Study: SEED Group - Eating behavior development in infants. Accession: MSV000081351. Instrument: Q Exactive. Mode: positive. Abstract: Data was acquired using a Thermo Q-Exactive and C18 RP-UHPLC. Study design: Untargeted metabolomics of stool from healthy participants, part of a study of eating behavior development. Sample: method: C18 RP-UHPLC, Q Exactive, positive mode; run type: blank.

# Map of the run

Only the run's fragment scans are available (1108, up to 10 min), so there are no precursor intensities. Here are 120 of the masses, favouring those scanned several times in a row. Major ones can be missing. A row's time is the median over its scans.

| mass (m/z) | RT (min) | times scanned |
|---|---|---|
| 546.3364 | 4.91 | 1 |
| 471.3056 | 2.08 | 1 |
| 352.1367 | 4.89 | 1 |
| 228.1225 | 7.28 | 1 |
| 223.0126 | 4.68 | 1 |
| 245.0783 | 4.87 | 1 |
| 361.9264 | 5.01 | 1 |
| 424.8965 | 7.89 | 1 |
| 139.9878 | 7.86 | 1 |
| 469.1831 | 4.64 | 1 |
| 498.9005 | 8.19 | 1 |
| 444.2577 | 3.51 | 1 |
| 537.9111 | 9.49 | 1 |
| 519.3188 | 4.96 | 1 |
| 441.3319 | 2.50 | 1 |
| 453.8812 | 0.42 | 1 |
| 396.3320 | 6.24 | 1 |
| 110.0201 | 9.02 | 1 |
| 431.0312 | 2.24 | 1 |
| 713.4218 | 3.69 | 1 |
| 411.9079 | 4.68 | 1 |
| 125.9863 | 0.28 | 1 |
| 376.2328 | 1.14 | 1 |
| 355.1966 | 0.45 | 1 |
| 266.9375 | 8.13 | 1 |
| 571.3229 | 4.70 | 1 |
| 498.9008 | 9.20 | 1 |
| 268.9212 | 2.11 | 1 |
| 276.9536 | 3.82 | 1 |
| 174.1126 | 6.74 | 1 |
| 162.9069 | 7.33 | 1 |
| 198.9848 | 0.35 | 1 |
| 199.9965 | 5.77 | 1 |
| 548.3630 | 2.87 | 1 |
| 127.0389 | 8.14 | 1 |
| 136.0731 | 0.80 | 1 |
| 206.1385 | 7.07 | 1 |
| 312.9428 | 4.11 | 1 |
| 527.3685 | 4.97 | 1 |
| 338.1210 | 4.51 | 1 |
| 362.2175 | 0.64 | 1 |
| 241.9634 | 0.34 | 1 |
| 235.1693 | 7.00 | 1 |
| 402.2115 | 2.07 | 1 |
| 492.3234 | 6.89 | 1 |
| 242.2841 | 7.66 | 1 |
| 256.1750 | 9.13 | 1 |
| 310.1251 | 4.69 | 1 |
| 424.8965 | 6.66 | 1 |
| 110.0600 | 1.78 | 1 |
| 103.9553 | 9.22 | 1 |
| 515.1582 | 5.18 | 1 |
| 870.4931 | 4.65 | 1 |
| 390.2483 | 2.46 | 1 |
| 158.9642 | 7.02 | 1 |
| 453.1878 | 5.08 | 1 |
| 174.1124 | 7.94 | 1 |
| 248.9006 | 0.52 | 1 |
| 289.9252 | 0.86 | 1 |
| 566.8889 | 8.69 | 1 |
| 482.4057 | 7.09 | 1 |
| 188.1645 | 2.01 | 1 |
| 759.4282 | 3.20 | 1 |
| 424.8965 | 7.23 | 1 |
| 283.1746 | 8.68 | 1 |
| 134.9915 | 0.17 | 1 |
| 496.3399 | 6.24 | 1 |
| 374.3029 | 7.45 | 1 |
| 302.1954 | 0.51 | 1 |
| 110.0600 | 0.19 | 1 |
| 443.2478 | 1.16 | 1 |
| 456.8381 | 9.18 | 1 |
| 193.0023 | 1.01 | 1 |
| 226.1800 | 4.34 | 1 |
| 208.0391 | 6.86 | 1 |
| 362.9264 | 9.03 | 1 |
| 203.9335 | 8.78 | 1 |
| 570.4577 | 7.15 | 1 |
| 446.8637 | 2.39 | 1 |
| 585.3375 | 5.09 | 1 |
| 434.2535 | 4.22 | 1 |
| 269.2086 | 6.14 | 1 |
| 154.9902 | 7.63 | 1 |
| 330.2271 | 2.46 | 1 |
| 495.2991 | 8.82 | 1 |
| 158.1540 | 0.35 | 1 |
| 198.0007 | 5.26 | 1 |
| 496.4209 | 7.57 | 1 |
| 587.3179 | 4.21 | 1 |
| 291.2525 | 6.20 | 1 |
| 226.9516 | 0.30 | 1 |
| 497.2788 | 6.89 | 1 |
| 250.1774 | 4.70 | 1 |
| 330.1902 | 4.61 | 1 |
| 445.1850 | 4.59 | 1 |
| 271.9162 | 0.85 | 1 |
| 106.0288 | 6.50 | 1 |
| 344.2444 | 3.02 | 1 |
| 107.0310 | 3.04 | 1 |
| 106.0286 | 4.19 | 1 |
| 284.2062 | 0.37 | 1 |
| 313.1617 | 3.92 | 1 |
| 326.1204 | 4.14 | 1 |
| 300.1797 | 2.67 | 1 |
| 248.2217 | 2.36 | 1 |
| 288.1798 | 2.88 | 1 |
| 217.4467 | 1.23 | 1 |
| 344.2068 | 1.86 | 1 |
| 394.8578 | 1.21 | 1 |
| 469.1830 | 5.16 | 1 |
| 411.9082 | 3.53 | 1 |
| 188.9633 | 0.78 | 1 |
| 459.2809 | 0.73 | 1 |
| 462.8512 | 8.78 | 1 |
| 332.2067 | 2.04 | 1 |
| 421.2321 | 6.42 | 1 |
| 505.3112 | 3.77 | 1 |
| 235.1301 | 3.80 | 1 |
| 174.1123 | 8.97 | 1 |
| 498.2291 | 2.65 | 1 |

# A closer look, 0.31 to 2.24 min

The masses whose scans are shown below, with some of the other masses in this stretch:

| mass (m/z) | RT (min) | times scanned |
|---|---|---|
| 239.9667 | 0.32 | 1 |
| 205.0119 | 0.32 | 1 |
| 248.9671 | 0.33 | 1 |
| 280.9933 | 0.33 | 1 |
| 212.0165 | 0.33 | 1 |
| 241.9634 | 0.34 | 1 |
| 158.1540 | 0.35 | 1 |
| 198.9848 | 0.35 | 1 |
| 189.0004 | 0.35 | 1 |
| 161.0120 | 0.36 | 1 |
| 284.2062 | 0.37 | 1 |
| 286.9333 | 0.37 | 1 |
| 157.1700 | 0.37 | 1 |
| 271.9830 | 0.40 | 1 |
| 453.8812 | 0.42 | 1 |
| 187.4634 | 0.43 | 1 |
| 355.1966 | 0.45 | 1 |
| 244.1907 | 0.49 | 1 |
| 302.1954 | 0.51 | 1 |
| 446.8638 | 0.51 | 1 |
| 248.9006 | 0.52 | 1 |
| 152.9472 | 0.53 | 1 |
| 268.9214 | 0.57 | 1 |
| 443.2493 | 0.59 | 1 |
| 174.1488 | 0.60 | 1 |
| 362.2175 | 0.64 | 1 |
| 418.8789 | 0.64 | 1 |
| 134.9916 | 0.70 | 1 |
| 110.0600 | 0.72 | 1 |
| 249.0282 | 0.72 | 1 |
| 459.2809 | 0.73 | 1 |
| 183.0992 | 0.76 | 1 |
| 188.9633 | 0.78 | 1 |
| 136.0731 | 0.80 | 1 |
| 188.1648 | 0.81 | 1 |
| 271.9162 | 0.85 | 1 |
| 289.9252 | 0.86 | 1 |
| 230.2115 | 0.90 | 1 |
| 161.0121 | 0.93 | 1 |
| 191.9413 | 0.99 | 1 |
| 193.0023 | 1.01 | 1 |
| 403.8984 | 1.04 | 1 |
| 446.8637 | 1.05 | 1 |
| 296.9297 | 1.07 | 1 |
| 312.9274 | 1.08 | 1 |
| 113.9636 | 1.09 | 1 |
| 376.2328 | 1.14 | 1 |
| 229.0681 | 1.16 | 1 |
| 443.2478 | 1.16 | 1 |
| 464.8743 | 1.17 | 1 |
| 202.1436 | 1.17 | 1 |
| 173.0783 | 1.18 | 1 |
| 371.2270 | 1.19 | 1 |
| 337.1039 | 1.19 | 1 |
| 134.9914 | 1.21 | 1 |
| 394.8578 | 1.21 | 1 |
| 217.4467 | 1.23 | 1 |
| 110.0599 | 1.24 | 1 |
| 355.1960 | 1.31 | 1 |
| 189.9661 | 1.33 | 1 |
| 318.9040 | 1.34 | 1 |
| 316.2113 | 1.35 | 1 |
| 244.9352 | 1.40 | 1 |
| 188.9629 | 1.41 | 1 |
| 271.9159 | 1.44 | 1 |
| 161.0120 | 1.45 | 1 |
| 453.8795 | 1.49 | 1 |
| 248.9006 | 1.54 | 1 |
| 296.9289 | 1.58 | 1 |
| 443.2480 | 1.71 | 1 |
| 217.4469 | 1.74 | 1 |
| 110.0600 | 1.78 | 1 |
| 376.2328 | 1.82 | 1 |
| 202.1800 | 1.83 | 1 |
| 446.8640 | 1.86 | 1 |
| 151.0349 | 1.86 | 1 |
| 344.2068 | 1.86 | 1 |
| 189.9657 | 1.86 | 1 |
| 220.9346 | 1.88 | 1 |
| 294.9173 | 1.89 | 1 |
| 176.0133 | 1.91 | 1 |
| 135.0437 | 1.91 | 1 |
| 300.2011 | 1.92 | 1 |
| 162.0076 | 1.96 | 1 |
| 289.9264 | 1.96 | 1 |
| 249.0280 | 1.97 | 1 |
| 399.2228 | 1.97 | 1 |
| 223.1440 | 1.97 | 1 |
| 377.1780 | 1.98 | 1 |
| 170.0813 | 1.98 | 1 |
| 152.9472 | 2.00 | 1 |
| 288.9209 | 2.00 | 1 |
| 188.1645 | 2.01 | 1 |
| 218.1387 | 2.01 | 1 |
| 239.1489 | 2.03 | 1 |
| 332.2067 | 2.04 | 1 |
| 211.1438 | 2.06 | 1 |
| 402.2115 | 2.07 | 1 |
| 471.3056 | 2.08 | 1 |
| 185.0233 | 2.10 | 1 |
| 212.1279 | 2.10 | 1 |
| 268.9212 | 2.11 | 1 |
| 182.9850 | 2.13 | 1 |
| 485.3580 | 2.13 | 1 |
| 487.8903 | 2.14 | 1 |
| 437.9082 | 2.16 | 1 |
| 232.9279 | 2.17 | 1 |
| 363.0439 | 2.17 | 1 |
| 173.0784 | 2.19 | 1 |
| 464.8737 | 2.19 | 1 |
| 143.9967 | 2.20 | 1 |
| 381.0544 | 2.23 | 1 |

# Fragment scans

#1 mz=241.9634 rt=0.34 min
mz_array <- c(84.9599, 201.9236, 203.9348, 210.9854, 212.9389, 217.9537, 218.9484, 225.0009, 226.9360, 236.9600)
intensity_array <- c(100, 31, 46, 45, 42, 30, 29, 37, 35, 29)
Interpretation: Reads as inorganic or metal-containing ion.

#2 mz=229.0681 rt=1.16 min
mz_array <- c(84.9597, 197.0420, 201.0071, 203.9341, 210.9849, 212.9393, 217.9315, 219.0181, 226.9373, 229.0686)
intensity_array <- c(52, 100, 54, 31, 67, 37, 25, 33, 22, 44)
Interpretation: C8H14NaO6+; most likely C8H14O6 as [M+Na]+. No structure assigned. Some main peaks are unassigned, so the spectrum may be mixed.

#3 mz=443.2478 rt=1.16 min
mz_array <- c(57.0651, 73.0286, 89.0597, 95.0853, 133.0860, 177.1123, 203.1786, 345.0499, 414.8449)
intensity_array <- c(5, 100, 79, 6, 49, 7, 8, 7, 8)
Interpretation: C19H39O11+; most likely C19H38O11 as [M+H]+. No structure assigned.
Candidates for C19H38O11 [M+H]+, with the chance of each:
- O=COCCOCCOCCOCCOCCOCCOCCOCCOCCO (in silico), p=0.17
- O=C(O)CCOCCOCCOCCOCCOCCOCCOCCOCCO, p=0.05
- none of these, p=0.78
Peak assignments:
- 203.1786: C15H23+
- 177.1123: C8H17O4+
- 133.0860: C6H13O3+
- 95.0853: C7H11+
- 89.0597: C4H9O2+
- 73.0286: C3H5O2+

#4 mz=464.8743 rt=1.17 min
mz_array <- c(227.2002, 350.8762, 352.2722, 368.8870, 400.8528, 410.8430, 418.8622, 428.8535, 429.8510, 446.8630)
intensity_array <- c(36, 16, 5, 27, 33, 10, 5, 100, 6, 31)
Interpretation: Reads as inorganic or metal-containing ion.

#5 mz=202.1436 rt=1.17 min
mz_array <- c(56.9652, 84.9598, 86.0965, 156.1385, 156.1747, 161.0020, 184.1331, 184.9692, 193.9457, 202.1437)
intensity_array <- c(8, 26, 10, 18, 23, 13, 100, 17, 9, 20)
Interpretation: Ion formula probably C10H20NO3+.
Peak assignments:
- 202.1437: C10H20NO3+ (precursor)
- 184.1331: C10H18NO2+ (H2O lost)
- 156.1385: C9H18NO+ (CH2O2 lost)
- 86.0965: C5H12N+

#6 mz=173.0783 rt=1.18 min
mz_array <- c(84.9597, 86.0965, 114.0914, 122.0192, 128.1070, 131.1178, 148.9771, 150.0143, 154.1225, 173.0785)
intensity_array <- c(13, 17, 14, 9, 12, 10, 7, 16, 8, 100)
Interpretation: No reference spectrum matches. Formula: undetermined.

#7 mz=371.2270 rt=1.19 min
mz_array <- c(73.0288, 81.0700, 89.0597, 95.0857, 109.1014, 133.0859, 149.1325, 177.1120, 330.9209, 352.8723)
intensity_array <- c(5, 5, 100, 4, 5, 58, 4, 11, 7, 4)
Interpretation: [M+H]+ of C16H34O9, probably Octaethylene glycol, OCCOCCOCCOCCOCCOCCOCCOCCO. Class: Organooxygen compounds.
Candidates for C16H34O9 [M+H]+, with the chance of each:
- Octaethylene glycol, OCCOCCOCCOCCOCCOCCOCCOCCO, p=0.89
- none of these, p=0.11
Peak assignments:
- 177.1120: C8H17O4+ (*CCOCCOCCOCCO)
- 149.1325: C11H17+
- 133.0859: C6H13O3+ (*CCOCCOCCO)
- 109.1014: C8H13+
- 95.0857: C7H11+
- 89.0597: C4H9O2+ (*CCOCCO)
- 81.0700: C6H9+
- 73.0288: C3H5O2+

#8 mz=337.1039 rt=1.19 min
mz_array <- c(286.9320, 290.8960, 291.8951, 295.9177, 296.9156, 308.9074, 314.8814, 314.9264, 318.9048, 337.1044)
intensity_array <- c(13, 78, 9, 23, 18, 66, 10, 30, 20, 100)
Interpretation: Ion formula probably C18H18NaO5+. Another ion of the same compound would help confirm this. Some main peaks are unassigned, so the spectrum may be mixed.

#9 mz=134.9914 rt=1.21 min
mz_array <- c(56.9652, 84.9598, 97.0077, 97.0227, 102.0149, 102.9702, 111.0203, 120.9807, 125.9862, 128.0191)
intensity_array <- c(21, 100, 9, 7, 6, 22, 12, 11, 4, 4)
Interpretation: Reads as inorganic or metal-containing ion. A better scan would help confirm this.

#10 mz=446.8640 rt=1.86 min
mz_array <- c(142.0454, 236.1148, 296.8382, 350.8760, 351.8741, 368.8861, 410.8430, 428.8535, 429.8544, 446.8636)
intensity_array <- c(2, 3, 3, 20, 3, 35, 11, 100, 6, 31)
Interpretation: Reads as inorganic or metal-containing ion.

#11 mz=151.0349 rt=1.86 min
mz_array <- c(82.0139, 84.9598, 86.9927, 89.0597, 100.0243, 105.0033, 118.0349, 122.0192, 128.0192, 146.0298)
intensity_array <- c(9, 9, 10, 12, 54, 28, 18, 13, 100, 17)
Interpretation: Likely magnesium adduct ion: MgC5H7N2O2+. A better scan would help confirm this.

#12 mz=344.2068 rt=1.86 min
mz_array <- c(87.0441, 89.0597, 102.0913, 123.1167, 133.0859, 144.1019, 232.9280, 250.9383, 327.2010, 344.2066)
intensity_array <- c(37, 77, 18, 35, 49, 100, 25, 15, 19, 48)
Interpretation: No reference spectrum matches. Ranked ion formulas (unconfirmed): C17H30NO6+, score 0.51. Assuming C17H30NO6+: fragments: 133.0859 C6H13O3+, 123.1167 C9H15+, 89.0597 C4H9O2+, 87.0441 C4H7O2+.

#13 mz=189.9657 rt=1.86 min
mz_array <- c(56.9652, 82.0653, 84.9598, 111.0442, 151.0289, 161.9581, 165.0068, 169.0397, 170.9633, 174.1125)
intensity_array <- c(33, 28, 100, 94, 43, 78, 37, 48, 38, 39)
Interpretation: Reads as inorganic or metal-containing ion. A better scan would help confirm this.

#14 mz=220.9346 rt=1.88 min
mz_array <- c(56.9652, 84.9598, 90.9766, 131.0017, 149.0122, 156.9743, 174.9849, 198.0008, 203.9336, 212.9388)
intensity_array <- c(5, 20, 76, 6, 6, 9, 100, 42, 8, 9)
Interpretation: Reads as inorganic or metal-containing ion.

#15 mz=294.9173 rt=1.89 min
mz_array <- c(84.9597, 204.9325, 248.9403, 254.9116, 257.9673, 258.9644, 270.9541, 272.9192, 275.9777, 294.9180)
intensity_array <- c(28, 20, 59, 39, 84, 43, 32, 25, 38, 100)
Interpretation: Reads as inorganic or metal-containing ion.

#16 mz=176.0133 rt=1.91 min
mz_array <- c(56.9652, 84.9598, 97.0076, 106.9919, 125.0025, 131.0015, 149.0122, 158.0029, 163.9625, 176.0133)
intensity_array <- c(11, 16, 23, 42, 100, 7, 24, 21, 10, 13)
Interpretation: Likely calcium adduct ion: CaC6H6N3O+.

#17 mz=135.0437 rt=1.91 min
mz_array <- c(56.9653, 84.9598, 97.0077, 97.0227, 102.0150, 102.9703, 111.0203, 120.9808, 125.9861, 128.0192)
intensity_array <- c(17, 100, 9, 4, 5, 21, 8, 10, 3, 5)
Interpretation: Likely calcium adduct ion: CaC2H11N2O2+.

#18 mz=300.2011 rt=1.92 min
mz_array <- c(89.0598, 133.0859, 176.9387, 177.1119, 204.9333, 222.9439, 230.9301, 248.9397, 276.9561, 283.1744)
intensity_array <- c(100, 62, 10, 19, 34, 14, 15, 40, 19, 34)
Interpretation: [M+NH4]+ of C12H26O7, probably Hexaethylene glycol, OCCOCCOCCOCCOCCOCCO.
Candidates for C12H26O7 [M+NH4]+, with the chance of each:
- Hexaethylene glycol, OCCOCCOCCOCCOCCOCCO, p=0.83
- none of these, p=0.17
Peak assignments:
- 283.1744: C12H27O7+ (NH3 lost)
- 133.0859: C6H13O3+ (*CCOCCOCCO)
- 89.0598: C4H9O2+ (*CCOCCO)

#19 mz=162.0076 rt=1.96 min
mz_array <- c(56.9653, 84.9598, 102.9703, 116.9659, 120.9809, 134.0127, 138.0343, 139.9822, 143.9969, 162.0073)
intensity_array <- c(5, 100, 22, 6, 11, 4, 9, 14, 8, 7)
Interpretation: Reads as metal adduct ion.

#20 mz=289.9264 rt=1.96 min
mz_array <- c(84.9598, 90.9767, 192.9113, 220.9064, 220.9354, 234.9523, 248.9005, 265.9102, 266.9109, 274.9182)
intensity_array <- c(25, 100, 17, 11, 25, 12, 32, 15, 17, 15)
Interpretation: Reads as inorganic or metal-containing ion.

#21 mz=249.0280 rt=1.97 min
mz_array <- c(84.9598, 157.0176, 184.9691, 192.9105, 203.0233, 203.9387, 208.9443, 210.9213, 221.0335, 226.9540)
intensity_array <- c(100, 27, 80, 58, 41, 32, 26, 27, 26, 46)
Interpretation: Reads as inorganic or metal-containing ion.

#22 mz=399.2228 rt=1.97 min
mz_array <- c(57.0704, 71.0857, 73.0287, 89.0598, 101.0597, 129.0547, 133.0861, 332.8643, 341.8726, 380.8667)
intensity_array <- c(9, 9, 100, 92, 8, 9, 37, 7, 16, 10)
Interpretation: Ion formula probably C17H35O10+.
Candidates for C17H34O10 [M+H]+, with the chance of each:
- O=C(O)CCOCCOCCOCCOCCOCCOCCOCCO, p=0.36
- none of these, p=0.64
Peak assignments:
- 133.0861: C6H13O3+
- 129.0547: C6H9O3+
- 101.0597: C5H9O2+
- 89.0598: C4H9O2+
- 73.0287: C3H5O2+
- 71.0857: C5H11+
- 57.0704: C4H9+

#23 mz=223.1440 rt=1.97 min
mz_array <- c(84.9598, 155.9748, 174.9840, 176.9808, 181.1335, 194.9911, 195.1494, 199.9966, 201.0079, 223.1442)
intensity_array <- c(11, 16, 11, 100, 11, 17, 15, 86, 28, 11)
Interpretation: Ion formula probably C12H19N2O2+. A better scan would help confirm this. Some main peaks are unassigned, so the spectrum may be mixed.

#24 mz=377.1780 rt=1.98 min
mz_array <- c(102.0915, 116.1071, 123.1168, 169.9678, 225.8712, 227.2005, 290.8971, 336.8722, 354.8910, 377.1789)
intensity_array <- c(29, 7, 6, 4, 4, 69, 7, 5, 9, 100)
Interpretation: Ion formula probably C15H30NaO9+. Another ion of the same compound would help confirm this.
Peak assignments:
- 377.1789: C15H30NaO9+ (precursor)
- 123.1168: C9H15+

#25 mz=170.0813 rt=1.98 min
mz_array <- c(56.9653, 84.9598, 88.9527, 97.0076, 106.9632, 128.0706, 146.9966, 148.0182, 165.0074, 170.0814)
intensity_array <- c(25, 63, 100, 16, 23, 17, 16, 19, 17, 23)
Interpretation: The ion is C8H12NO3+. A better scan would help confirm this. Some main peaks are unassigned, so the spectrum may be mixed.

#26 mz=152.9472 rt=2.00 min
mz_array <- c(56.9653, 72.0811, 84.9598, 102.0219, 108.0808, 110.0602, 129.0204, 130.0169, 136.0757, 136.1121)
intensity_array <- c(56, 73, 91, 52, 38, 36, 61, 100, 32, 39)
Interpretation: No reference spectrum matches. Formula: undetermined.

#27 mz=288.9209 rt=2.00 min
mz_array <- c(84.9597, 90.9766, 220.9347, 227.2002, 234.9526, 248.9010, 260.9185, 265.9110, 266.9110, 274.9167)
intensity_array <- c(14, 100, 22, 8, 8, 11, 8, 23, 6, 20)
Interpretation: Reads as inorganic or metal-containing ion.

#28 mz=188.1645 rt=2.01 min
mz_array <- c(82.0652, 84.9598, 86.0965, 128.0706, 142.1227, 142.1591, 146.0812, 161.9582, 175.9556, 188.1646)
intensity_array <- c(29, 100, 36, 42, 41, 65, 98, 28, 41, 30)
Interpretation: C10H22NO2+; most likely C10H21NO2 as [M+H]+. No structure assigned. Some main peaks are unassigned, so the spectrum may be mixed.

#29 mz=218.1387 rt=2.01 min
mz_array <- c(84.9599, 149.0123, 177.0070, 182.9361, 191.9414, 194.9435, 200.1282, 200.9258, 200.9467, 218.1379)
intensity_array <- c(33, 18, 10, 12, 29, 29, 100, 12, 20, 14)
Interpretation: Ion formula probably C10H20NO4+.

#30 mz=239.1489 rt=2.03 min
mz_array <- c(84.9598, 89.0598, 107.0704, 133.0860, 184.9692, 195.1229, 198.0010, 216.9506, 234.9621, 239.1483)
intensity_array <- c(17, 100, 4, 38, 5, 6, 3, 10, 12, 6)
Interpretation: [M+H]+ of C10H22O6, probably pentaethylene glycol, OCCOCCOCCOCCOCCO. Class: Organooxygen compounds.
Candidates for C10H22O6 [M+H]+, with the chance of each:
- pentaethylene glycol, OCCOCCOCCOCCOCCO, p=0.87
- none of these, p=0.13
Peak assignments:
- 239.1483: C10H23O6+ (precursor)
- 195.1229: C8H19O5+ (C2H4O lost)
- 133.0860: C6H13O3+ (*CCOCCOCCO)
- 89.0598: C4H9O2+ (*CCOCCO)

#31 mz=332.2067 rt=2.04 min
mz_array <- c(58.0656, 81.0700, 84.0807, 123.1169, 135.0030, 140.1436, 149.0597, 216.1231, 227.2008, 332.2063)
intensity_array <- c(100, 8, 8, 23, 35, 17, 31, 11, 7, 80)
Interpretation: Ion formula probably C16H30NO6+. This spectrum alone may not be enough to confirm it.
Peak assignments:
- 332.2063: C16H30NO6+ (precursor)
- 227.2008: C14H27O2+
- 216.1231: C10H18NO4+
- 149.0597: C9H9O2+
- 123.1169: C9H15+
- 81.0700: C6H9+

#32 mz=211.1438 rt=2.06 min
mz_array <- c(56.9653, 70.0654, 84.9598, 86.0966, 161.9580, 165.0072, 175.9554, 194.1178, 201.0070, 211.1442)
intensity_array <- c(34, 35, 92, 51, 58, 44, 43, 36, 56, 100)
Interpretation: The ion is C11H19N2O2+. Some main peaks are unassigned, so the spectrum may be mixed.

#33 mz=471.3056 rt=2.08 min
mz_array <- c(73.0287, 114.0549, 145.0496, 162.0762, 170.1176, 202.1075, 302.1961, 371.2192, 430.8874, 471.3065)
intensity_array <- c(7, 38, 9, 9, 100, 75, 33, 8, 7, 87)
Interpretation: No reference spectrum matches. Ranked ion formulas (unconfirmed): C24H43N2O7+, score 0.33. By mass alone: 170.1176 C9H16NO2+, 114.0549 C5H8NO2+, 73.0287 C3H5O2+.

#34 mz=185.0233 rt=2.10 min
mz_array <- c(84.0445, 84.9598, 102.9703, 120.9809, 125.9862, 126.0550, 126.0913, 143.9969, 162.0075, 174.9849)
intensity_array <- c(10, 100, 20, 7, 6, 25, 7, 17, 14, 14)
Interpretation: Likely calcium adduct ion: CaC5H9N2O3+.

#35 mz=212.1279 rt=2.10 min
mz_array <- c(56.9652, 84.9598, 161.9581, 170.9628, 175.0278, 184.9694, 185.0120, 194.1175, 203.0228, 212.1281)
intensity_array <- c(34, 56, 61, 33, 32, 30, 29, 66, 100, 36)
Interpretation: C11H18NO3+; most likely C11H17NO3 as [M+H]+. No structure assigned. Some main peaks are unassigned, so the spectrum may be mixed.

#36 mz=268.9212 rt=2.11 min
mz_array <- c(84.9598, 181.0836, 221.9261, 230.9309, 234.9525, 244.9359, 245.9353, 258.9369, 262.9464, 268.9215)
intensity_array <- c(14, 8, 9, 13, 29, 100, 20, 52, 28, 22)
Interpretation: Reads as inorganic or metal-containing ion.

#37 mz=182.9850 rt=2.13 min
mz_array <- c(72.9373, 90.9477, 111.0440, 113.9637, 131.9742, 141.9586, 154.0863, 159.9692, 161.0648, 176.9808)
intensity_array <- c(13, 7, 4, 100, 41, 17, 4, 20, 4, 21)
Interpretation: Reads as inorganic or metal-containing ion.

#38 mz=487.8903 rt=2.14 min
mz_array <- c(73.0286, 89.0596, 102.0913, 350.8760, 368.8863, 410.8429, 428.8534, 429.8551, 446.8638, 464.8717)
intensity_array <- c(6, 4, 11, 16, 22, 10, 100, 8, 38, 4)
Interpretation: Reads as inorganic or metal-containing ion.

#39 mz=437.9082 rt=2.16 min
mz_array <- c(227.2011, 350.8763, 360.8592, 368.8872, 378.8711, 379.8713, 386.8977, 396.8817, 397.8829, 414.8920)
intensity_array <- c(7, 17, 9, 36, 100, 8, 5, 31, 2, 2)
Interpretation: Reads as inorganic or metal-containing ion.

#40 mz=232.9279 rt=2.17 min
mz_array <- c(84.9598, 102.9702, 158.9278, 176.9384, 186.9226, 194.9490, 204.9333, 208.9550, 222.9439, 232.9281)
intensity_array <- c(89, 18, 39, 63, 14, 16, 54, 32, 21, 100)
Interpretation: Reads as inorganic or metal-containing ion.

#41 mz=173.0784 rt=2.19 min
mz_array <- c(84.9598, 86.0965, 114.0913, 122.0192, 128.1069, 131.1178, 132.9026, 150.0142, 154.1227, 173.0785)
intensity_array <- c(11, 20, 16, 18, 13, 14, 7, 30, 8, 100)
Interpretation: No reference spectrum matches. Formula: undetermined.

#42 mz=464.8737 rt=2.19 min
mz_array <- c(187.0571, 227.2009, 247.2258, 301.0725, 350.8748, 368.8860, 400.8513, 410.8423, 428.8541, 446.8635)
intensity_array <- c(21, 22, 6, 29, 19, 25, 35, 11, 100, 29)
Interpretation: Reads as inorganic or metal-containing ion.

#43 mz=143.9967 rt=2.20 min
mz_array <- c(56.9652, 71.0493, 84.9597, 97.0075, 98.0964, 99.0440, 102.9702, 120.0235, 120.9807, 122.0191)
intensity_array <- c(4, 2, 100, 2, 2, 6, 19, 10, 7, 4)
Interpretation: Reads as inorganic or metal-containing ion.

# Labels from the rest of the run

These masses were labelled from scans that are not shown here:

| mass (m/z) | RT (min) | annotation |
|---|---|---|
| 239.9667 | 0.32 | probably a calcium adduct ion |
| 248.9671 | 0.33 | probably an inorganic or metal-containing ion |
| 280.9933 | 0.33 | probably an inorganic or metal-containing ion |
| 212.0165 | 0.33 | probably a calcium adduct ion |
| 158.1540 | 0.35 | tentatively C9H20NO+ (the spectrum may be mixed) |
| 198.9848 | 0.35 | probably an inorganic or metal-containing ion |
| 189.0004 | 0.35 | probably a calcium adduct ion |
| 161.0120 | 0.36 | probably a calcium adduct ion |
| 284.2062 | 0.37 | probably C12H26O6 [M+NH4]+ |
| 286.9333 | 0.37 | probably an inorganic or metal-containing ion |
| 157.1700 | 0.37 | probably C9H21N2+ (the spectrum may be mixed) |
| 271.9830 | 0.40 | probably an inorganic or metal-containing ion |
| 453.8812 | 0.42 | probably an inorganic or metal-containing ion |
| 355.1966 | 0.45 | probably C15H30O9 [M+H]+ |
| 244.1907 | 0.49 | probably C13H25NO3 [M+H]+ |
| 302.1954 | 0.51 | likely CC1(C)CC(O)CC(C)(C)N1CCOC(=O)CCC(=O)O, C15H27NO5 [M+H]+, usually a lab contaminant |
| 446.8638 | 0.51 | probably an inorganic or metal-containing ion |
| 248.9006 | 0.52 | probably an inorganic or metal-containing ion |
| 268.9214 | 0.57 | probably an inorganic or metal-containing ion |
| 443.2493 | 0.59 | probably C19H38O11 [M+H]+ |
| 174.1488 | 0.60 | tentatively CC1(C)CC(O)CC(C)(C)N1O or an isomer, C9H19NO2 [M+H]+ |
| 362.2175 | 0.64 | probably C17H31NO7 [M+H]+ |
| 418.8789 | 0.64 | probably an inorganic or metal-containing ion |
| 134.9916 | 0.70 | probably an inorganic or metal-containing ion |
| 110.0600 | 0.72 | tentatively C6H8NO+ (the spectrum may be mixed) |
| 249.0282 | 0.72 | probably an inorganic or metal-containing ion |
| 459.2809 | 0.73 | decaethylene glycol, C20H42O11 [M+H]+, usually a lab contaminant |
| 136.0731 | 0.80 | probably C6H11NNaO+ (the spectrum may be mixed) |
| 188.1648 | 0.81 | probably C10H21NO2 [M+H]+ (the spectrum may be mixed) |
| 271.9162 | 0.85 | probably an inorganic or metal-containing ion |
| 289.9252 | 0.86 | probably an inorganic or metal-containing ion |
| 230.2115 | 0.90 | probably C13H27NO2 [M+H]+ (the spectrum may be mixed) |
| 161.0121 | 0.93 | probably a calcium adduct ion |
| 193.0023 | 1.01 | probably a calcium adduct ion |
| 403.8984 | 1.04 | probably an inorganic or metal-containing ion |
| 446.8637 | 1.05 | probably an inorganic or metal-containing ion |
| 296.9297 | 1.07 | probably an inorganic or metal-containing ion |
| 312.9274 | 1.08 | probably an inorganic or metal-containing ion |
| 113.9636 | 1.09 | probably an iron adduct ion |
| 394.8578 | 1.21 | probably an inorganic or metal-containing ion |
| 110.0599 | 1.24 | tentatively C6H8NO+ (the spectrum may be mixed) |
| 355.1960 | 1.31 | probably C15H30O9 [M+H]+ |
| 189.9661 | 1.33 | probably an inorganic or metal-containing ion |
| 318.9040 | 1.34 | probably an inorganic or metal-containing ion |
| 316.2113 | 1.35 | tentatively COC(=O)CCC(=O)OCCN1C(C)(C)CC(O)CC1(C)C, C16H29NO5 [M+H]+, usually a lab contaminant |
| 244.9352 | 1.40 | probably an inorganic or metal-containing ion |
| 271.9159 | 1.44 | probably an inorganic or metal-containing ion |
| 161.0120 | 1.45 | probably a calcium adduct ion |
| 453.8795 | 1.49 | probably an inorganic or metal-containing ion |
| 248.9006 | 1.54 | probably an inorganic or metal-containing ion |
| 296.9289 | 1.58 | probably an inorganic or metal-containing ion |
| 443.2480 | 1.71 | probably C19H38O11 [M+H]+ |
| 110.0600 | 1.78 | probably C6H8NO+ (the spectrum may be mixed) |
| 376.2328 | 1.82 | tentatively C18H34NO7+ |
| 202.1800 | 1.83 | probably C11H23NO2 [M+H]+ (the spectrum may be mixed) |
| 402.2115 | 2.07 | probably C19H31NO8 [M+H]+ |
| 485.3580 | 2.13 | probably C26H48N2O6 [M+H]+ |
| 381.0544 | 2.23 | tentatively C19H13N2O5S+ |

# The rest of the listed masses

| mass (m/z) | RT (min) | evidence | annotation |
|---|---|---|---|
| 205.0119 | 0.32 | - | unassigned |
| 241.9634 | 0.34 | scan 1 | probably an inorganic or metal-containing ion |
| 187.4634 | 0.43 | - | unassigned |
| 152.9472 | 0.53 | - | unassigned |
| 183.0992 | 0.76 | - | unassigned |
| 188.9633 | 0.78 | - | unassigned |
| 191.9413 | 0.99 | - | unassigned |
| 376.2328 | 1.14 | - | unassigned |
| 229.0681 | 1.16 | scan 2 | probably C8H14O6 [M+Na]+ (the spectrum may be mixed) |
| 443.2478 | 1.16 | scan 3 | probably C19H38O11 [M+H]+ |
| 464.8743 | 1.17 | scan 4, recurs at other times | probably an inorganic or metal-containing ion (perhaps background, or a peak's tail) |
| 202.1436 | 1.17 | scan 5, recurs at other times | tentatively C10H20NO3+ (perhaps background, or a peak's tail) |
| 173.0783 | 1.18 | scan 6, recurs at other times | unassigned (perhaps background, or a peak's tail) |
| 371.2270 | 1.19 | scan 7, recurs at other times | likely Octaethylene glycol, C16H34O9 [M+H]+, usually a lab contaminant (perhaps background, or a peak's tail) |
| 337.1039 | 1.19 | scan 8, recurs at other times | tentatively C18H18NaO5+ (the spectrum may be mixed) (perhaps background, or a peak's tail) |
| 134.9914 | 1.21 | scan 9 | probably an inorganic or metal-containing ion |
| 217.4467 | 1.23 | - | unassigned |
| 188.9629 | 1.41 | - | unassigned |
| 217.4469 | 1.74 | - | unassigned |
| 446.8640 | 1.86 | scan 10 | probably an inorganic or metal-containing ion |
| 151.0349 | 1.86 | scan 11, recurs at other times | probably a magnesium adduct ion (perhaps background, or a peak's tail) |
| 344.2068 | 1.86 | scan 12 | unassigned |
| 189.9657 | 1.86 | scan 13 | probably an inorganic or metal-containing ion |
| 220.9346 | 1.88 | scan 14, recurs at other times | probably an inorganic or metal-containing ion (perhaps background, or a peak's tail) |
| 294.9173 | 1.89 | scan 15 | probably an inorganic or metal-containing ion |
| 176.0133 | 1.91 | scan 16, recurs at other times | probably a calcium adduct ion (perhaps background, or a peak's tail) |
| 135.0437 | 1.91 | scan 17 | probably a calcium adduct ion |
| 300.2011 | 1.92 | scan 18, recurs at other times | likely Hexaethylene glycol, C12H26O7 [M+NH4]+, usually a lab contaminant (perhaps background, or a peak's tail) |
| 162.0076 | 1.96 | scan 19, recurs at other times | probably a metal adduct ion (perhaps background, or a peak's tail) |
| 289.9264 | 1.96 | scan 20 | probably an inorganic or metal-containing ion |
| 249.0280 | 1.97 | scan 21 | probably an inorganic or metal-containing ion |
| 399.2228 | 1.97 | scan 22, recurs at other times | tentatively C17H35O10+ (perhaps background, or a peak's tail) |
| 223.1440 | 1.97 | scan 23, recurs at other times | tentatively C12H19N2O2+ (the spectrum may be mixed) (perhaps background, or a peak's tail) |
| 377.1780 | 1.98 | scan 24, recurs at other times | tentatively C15H30NaO9+ (perhaps background, or a peak's tail) |
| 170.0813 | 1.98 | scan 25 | probably C8H12NO3+ (the spectrum may be mixed) |
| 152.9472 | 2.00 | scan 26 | unassigned |
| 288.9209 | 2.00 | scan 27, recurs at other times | probably an inorganic or metal-containing ion (perhaps background, or a peak's tail) |
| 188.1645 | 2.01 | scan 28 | probably C10H21NO2 [M+H]+ (the spectrum may be mixed) |
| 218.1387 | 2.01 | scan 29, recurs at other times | tentatively C10H20NO4+ (perhaps background, or a peak's tail) |
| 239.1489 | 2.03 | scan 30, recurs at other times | likely pentaethylene glycol, C10H22O6 [M+H]+, usually a lab contaminant (perhaps background, or a peak's tail) |
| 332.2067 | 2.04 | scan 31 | tentatively C16H30NO6+ |
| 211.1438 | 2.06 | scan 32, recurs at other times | probably C11H19N2O2+ (the spectrum may be mixed) (perhaps background, or a peak's tail) |
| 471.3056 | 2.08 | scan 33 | unassigned |
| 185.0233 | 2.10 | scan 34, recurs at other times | probably a calcium adduct ion (perhaps background, or a peak's tail) |
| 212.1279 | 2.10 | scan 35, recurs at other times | probably C11H17NO3 [M+H]+ (the spectrum may be mixed) (perhaps background, or a peak's tail) |
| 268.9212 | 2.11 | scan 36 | probably an inorganic or metal-containing ion |
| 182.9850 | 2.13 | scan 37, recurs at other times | probably an inorganic or metal-containing ion (perhaps background, or a peak's tail) |
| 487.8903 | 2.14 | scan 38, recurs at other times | probably an inorganic or metal-containing ion (perhaps background, or a peak's tail) |
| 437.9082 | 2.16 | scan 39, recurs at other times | probably an inorganic or metal-containing ion (perhaps background, or a peak's tail) |
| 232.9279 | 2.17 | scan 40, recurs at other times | probably an inorganic or metal-containing ion (perhaps background, or a peak's tail) |
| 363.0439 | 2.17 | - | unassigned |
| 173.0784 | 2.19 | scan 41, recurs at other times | unassigned (perhaps background, or a peak's tail) |
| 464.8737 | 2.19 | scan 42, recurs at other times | probably an inorganic or metal-containing ion (perhaps background, or a peak's tail) |
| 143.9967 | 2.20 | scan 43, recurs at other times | probably an inorganic or metal-containing ion (perhaps background, or a peak's tail) |